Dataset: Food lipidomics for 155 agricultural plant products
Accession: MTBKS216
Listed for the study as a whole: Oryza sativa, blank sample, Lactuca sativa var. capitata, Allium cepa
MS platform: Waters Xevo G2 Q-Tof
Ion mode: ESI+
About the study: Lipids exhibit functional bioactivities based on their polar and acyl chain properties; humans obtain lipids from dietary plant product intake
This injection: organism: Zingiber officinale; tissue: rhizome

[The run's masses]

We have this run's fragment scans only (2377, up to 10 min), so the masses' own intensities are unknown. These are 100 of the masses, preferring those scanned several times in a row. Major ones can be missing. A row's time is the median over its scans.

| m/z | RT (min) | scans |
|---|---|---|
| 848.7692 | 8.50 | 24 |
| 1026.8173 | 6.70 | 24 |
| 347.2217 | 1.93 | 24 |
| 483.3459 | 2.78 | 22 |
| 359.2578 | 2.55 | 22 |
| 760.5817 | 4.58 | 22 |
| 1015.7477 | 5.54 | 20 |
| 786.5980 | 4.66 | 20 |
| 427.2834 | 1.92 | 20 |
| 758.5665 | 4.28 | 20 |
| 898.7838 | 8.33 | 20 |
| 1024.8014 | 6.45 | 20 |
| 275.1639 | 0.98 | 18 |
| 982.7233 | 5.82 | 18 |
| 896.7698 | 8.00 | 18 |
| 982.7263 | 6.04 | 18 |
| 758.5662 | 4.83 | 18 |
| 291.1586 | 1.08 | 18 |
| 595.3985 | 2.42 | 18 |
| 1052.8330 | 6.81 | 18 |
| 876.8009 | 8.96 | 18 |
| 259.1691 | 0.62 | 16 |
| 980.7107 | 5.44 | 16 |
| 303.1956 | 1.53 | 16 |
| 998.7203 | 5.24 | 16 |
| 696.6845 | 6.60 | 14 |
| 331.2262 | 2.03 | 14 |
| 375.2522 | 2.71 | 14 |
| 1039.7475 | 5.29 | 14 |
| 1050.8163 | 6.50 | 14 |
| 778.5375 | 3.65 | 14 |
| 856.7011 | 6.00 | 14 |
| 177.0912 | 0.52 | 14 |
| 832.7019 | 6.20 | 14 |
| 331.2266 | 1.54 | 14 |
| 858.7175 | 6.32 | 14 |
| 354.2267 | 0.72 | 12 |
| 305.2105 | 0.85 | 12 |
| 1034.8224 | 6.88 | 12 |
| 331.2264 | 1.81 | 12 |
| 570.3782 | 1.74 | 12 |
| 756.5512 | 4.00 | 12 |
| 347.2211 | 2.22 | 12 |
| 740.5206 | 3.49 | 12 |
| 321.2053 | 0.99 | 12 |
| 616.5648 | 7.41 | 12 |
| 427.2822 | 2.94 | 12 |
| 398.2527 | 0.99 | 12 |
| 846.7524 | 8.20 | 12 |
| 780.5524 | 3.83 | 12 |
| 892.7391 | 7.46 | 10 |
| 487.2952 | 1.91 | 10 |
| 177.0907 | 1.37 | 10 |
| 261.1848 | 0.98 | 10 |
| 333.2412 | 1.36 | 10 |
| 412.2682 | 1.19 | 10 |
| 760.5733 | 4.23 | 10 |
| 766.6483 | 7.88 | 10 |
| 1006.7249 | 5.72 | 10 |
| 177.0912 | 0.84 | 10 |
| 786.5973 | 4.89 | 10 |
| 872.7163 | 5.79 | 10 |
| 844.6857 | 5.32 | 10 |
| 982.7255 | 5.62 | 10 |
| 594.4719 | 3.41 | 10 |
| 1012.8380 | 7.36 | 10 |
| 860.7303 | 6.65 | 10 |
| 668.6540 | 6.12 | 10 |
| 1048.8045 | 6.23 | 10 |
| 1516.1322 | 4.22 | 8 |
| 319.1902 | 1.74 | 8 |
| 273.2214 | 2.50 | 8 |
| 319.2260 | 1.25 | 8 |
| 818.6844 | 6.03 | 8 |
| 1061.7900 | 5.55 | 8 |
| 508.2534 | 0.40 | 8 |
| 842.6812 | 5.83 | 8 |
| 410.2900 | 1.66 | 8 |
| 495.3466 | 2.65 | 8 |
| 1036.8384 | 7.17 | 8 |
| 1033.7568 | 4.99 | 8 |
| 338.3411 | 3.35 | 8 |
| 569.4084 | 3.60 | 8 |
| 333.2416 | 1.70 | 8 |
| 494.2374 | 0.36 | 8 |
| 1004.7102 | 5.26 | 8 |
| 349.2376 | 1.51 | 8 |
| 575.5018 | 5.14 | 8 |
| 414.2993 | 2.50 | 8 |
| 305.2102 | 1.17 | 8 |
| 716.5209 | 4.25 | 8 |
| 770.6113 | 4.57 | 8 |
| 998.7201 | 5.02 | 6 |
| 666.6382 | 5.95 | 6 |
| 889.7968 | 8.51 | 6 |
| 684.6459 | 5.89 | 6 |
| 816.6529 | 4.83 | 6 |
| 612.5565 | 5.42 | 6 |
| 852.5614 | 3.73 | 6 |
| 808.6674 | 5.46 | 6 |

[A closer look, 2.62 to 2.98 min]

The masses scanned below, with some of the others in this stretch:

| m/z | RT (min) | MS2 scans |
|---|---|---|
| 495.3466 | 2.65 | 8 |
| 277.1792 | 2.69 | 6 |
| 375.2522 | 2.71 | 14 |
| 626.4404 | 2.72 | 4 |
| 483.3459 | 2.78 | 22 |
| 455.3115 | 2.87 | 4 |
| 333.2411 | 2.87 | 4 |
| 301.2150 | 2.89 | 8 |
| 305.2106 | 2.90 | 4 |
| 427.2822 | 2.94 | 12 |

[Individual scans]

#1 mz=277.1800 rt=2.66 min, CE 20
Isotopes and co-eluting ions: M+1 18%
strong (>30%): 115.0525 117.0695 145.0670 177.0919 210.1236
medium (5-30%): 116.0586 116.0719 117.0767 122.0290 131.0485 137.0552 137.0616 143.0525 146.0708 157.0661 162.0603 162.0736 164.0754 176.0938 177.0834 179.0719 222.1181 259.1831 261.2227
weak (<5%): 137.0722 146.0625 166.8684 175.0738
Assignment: Composition C17H25O3+; not identified further. Much of the strong signal is not assigned to this ion.

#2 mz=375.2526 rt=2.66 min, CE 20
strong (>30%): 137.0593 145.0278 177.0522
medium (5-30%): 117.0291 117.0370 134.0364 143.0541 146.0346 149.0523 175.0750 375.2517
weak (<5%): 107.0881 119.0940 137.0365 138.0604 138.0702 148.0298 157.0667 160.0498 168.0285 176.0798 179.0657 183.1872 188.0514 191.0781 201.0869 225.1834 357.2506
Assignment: Tentatively CCCCCCCCCCCC(=O)C=C(O)C=Cc1ccc(O)c(OC)c1 or a related isomer (C23H34O4, [M+H]+). A better scan would help confirm this. Confidence 0.61.
Peak formulas, by exact mass: m/z 375.2517 C23H35O4+ (precursor) | m/z 175.0750 C11H11O2+ | m/z 145.0278 C9H5O2+ | m/z 137.0593 C8H9O2+

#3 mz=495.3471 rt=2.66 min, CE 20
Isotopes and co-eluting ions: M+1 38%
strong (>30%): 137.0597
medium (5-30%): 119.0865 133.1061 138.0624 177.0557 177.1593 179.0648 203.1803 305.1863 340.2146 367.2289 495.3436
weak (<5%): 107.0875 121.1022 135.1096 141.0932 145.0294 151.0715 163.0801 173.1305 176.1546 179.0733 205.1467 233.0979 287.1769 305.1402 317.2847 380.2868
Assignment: Tentative composition C32H47O4+. Confidence 0.57.
Possible structures for C32H46O4 [M+H]+ (probability): CC(C)=CC(O)C(=O)C(C)=CCCC(C)=CCCC(C)=CCCC1(C)CCc2cc(O)cc(C)c2O1 0.15 | CC(C)=CC(=O)C(O)C(C)=CCCC(C)=CCCC(C)=CCCC1(C)CCc2cc(O)cc(C)c2O1 0.12 | none of these 0.73
Peak formulas, by exact mass: m/z 495.3436 C32H47O4+ (precursor) | m/z 367.2289 C24H31O3+ | m/z 203.1803 C15H23+ | m/z 177.0557 C10H9O3+ | m/z 137.0597 C8H9O2+ | m/z 121.1022 C9H13+ | m/z 119.0865 C9H11+

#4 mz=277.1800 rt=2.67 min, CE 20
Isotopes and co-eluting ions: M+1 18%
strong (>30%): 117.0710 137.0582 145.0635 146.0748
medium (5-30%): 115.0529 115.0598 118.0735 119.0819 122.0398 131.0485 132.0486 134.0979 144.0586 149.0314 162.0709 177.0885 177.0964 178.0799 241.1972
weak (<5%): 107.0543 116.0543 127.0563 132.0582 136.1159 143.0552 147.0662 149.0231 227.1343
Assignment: Composition C17H25O3+; not identified further. A better scan would help confirm this. Confidence 0.97.
Possible structures for C17H26O4 [M+H-H2O]+ (probability): 6-Gingerol, CCCCCC(O)CC(=O)CCc1ccc(O)c(OC)c1 0.33 | none of these 0.67
Peak formulas, by exact mass: m/z 145.0635 C10H9O+ | m/z 137.0582 C8H9O2+ | m/z 131.0485 C9H7O+ | m/z 117.0710 C9H9+ | m/z 115.0529 C9H7+

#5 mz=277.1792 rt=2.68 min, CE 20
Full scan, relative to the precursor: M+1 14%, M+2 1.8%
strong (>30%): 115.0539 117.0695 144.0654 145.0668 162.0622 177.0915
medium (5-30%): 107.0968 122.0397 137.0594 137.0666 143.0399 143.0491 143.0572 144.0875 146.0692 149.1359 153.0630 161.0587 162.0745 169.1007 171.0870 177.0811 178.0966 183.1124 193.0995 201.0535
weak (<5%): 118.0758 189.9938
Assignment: Composition C17H25O3+; not identified further. A better scan would help confirm this. Confidence 0.97.
Possible structures for C17H26O4 [M+H-H2O]+ (probability): 6-Gingerol, CCCCCC(O)CC(=O)CCc1ccc(O)c(OC)c1 0.33 | none of these 0.67
Peak formulas, by exact mass: m/z 193.0995 C15H13+ | m/z 177.0915 C11H13O2+ | m/z 161.0587 C10H9O2+ | m/z 143.0491 C10H7O+ | m/z 137.0594 C8H9O2+ | m/z 117.0695 C9H9+ | m/z 115.0539 C9H7+

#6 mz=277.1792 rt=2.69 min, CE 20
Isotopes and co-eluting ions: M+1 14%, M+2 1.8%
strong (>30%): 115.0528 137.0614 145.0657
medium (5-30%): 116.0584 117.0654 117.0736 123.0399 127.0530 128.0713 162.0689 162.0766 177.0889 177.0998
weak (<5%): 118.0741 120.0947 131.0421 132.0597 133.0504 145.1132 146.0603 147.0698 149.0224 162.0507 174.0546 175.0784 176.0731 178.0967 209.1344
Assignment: Composition C17H25O3+; not identified further. Confidence 0.99.
Possible structures for C17H26O4 [M+H-H2O]+ (probability): 6-Gingerol, CCCCCC(O)CC(=O)CCc1ccc(O)c(OC)c1 0.37 | none of these 0.63
Peak formulas, by exact mass: m/z 145.0657 C10H9O+ | m/z 127.0530 C10H7+ | m/z 115.0528 C9H7+

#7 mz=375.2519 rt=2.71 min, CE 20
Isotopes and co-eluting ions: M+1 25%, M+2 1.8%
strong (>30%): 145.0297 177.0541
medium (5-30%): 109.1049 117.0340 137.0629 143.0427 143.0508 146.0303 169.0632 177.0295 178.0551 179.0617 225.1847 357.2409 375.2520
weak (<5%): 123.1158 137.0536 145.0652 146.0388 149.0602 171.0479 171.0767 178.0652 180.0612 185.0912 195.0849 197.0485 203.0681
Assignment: Tentatively CCCCCCCCCCCC(=O)C=C(O)C=Cc1ccc(O)c(OC)c1 or a related isomer (C23H34O4, [M+H]+). Confidence 0.64.
Peak formulas, by exact mass: m/z 375.2520 C23H35O4+ (precursor) | m/z 357.2409 C23H33O3+ (H2O lost) | m/z 225.1847 C14H25O2+ | m/z 177.0541 C10H9O3+ | m/z 169.0632 C12H9O+ | m/z 145.0297 C9H5O2+ | m/z 117.0340 C8H5O+

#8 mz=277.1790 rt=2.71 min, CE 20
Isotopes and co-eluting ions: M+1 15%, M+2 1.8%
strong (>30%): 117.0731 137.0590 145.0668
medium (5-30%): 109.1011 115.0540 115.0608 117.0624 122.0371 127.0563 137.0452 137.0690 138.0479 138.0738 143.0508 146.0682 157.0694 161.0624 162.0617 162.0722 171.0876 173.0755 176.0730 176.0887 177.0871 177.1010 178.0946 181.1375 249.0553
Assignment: Composition C17H25O3+; not identified further. A better scan would help confirm this. Much of the strong signal is not assigned to this ion.

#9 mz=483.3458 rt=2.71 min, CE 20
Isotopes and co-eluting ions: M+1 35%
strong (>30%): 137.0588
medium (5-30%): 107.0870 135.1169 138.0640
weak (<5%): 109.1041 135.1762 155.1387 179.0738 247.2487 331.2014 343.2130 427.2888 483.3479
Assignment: Low-mass fragments fit 135.1169 C10H15+, 107.0870 C8H11+.

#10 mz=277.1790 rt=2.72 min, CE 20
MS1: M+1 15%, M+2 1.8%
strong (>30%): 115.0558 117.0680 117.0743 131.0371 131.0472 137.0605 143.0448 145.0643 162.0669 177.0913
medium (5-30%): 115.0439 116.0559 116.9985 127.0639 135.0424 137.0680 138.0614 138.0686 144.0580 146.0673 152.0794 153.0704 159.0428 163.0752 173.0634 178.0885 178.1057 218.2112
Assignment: Composition C17H25O3+; not identified further. Much of the strong signal is not assigned to this ion.

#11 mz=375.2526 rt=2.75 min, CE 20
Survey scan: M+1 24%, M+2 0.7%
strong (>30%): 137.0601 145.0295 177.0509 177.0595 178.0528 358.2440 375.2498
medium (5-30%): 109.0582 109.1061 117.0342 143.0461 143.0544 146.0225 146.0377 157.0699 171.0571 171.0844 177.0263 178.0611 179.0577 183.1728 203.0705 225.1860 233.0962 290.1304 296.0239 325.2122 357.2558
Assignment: Composition C23H35O4+; not identified further. A better scan would help confirm this. Much of the strong signal is not assigned to this ion.

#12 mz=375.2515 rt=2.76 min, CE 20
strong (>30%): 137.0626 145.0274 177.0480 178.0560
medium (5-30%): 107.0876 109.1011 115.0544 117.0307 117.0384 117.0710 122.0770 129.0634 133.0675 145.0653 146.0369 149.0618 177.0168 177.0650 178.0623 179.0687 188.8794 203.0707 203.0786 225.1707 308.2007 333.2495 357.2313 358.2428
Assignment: Composition C23H35O4+; not identified further. A better scan would help confirm this. Much of the strong signal is not assigned to this ion.

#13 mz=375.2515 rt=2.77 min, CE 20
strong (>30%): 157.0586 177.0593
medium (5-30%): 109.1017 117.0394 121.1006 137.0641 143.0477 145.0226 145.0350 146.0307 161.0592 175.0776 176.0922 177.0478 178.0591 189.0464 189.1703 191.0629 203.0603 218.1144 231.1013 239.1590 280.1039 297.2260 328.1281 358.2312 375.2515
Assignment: Composition C23H35O4+; not identified further. A better scan would help confirm this. Much of the strong signal is not assigned to this ion.

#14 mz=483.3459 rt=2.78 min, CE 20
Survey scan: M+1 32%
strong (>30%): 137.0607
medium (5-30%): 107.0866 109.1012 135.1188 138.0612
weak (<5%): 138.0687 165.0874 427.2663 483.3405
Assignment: Low-mass fragments fit 109.1012 C8H13+, 107.0866 C8H11+.

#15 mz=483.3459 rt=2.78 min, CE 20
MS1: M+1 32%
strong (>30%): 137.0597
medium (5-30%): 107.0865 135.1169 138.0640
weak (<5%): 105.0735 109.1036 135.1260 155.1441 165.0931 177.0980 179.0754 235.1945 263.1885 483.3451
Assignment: Low-mass fragments fit 135.1169 C10H15+, 107.0865 C8H11+.

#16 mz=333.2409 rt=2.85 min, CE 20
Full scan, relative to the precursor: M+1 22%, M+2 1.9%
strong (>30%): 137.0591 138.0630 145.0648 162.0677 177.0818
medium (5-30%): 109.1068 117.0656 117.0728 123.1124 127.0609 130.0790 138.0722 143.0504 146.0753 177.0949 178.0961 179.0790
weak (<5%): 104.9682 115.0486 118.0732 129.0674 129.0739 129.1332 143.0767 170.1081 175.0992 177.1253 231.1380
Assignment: Composition C21H33O3+; not identified further. Confidence 0.99. Likely class: Phenols.
Possible structures for C21H34O4 [M+H-H2O]+ (probability): 10-Gingerol, CCCCCCCCCC(O)CC(=O)CCc1ccc(O)c(OC)c1 0.26 | 5-hydroxy-1-(3-hydroxy-4-methoxyphenyl)tetradecan-3-one, CCCCCCCCCC(O)CC(=O)CCc1ccc(OC)c(O)c1 (in silico) 0.03 | none of these 0.71
Peak formulas, by exact mass: m/z 231.1380 C15H19O2+ | m/z 145.0648 C10H9O+ | m/z 143.0504 C10H7O+ | m/z 137.0591 C8H9O2+

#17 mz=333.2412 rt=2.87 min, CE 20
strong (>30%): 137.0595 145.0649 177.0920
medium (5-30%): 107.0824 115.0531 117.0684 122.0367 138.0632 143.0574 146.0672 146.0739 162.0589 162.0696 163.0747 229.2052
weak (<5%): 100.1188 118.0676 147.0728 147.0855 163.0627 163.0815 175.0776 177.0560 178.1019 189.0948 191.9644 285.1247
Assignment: 10-Gingerol, CCCCCCCCCC(O)CC(=O)CCc1ccc(O)c(OC)c1 or a close isomer (C21H34O4, [M+H-H2O]+). Confidence 0.91.
Possible structures for C21H34O4 [M+H-H2O]+ (probability): 10-Gingerol, CCCCCCCCCC(O)CC(=O)CCc1ccc(O)c(OC)c1 0.36 | none of these 0.64
Peak formulas, by exact mass: m/z 177.0920 C11H13O2+ | m/z 145.0649 C10H9O+ | m/z 137.0595 C8H9O2+ | m/z 117.0684 C9H9+ | m/z 115.0531 C9H7+

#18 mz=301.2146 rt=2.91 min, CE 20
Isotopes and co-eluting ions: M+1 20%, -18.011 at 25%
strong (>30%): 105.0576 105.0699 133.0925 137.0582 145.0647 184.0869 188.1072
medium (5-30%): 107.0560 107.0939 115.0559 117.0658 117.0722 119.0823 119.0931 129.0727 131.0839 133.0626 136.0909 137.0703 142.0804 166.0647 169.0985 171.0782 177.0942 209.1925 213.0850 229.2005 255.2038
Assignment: Tentative composition C20H29O2+. Another ion of the same compound would help confirm this. Much of the strong signal is not assigned to this ion.

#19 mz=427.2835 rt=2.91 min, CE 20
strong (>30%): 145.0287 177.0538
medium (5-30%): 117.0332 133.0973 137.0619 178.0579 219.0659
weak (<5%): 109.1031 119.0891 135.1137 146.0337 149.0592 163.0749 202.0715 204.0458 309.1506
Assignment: Tentative composition C27H39O4+. The call may need more than this one scan. Confidence 0.64.
Peak formulas, by exact mass: m/z 219.0659 C12H11O4+ | m/z 177.0538 C10H9O3+ | m/z 145.0287 C9H5O2+ | m/z 117.0332 C8H5O+

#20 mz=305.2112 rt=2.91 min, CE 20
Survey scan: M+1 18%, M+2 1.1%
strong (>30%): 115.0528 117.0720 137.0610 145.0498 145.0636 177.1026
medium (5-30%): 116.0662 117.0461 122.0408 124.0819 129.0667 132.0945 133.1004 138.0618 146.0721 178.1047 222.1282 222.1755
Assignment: Composition C19H29O3+; not identified further. Much of the strong signal is not assigned to this ion.

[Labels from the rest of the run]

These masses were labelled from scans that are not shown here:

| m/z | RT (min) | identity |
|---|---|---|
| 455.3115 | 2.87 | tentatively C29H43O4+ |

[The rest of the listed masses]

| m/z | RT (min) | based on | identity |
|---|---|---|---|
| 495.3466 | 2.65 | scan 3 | tentatively C32H47O4+ |
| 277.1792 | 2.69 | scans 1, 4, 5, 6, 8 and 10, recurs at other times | probably C17H25O3+ (the spectrum may be mixed) (perhaps background, or a peak's tail) |
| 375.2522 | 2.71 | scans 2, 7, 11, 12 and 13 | tentatively CCCCCCCCCCCC(=O)C=C(O)C=Cc1ccc(O)c(OC)c1 or an isomer, C23H34O4 [M+H]+ |
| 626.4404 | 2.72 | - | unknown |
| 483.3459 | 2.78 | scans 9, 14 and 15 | unknown |
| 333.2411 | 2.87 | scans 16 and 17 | 10-Gingerol or an isomer, C21H34O4 [M+H-H2O]+ |
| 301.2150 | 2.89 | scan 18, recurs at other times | tentatively C20H29O2+ (the spectrum may be mixed) (perhaps background, or a peak's tail) |
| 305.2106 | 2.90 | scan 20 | probably C19H29O3+ (the spectrum may be mixed) |
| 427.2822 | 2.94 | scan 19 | tentatively C27H39O4+ |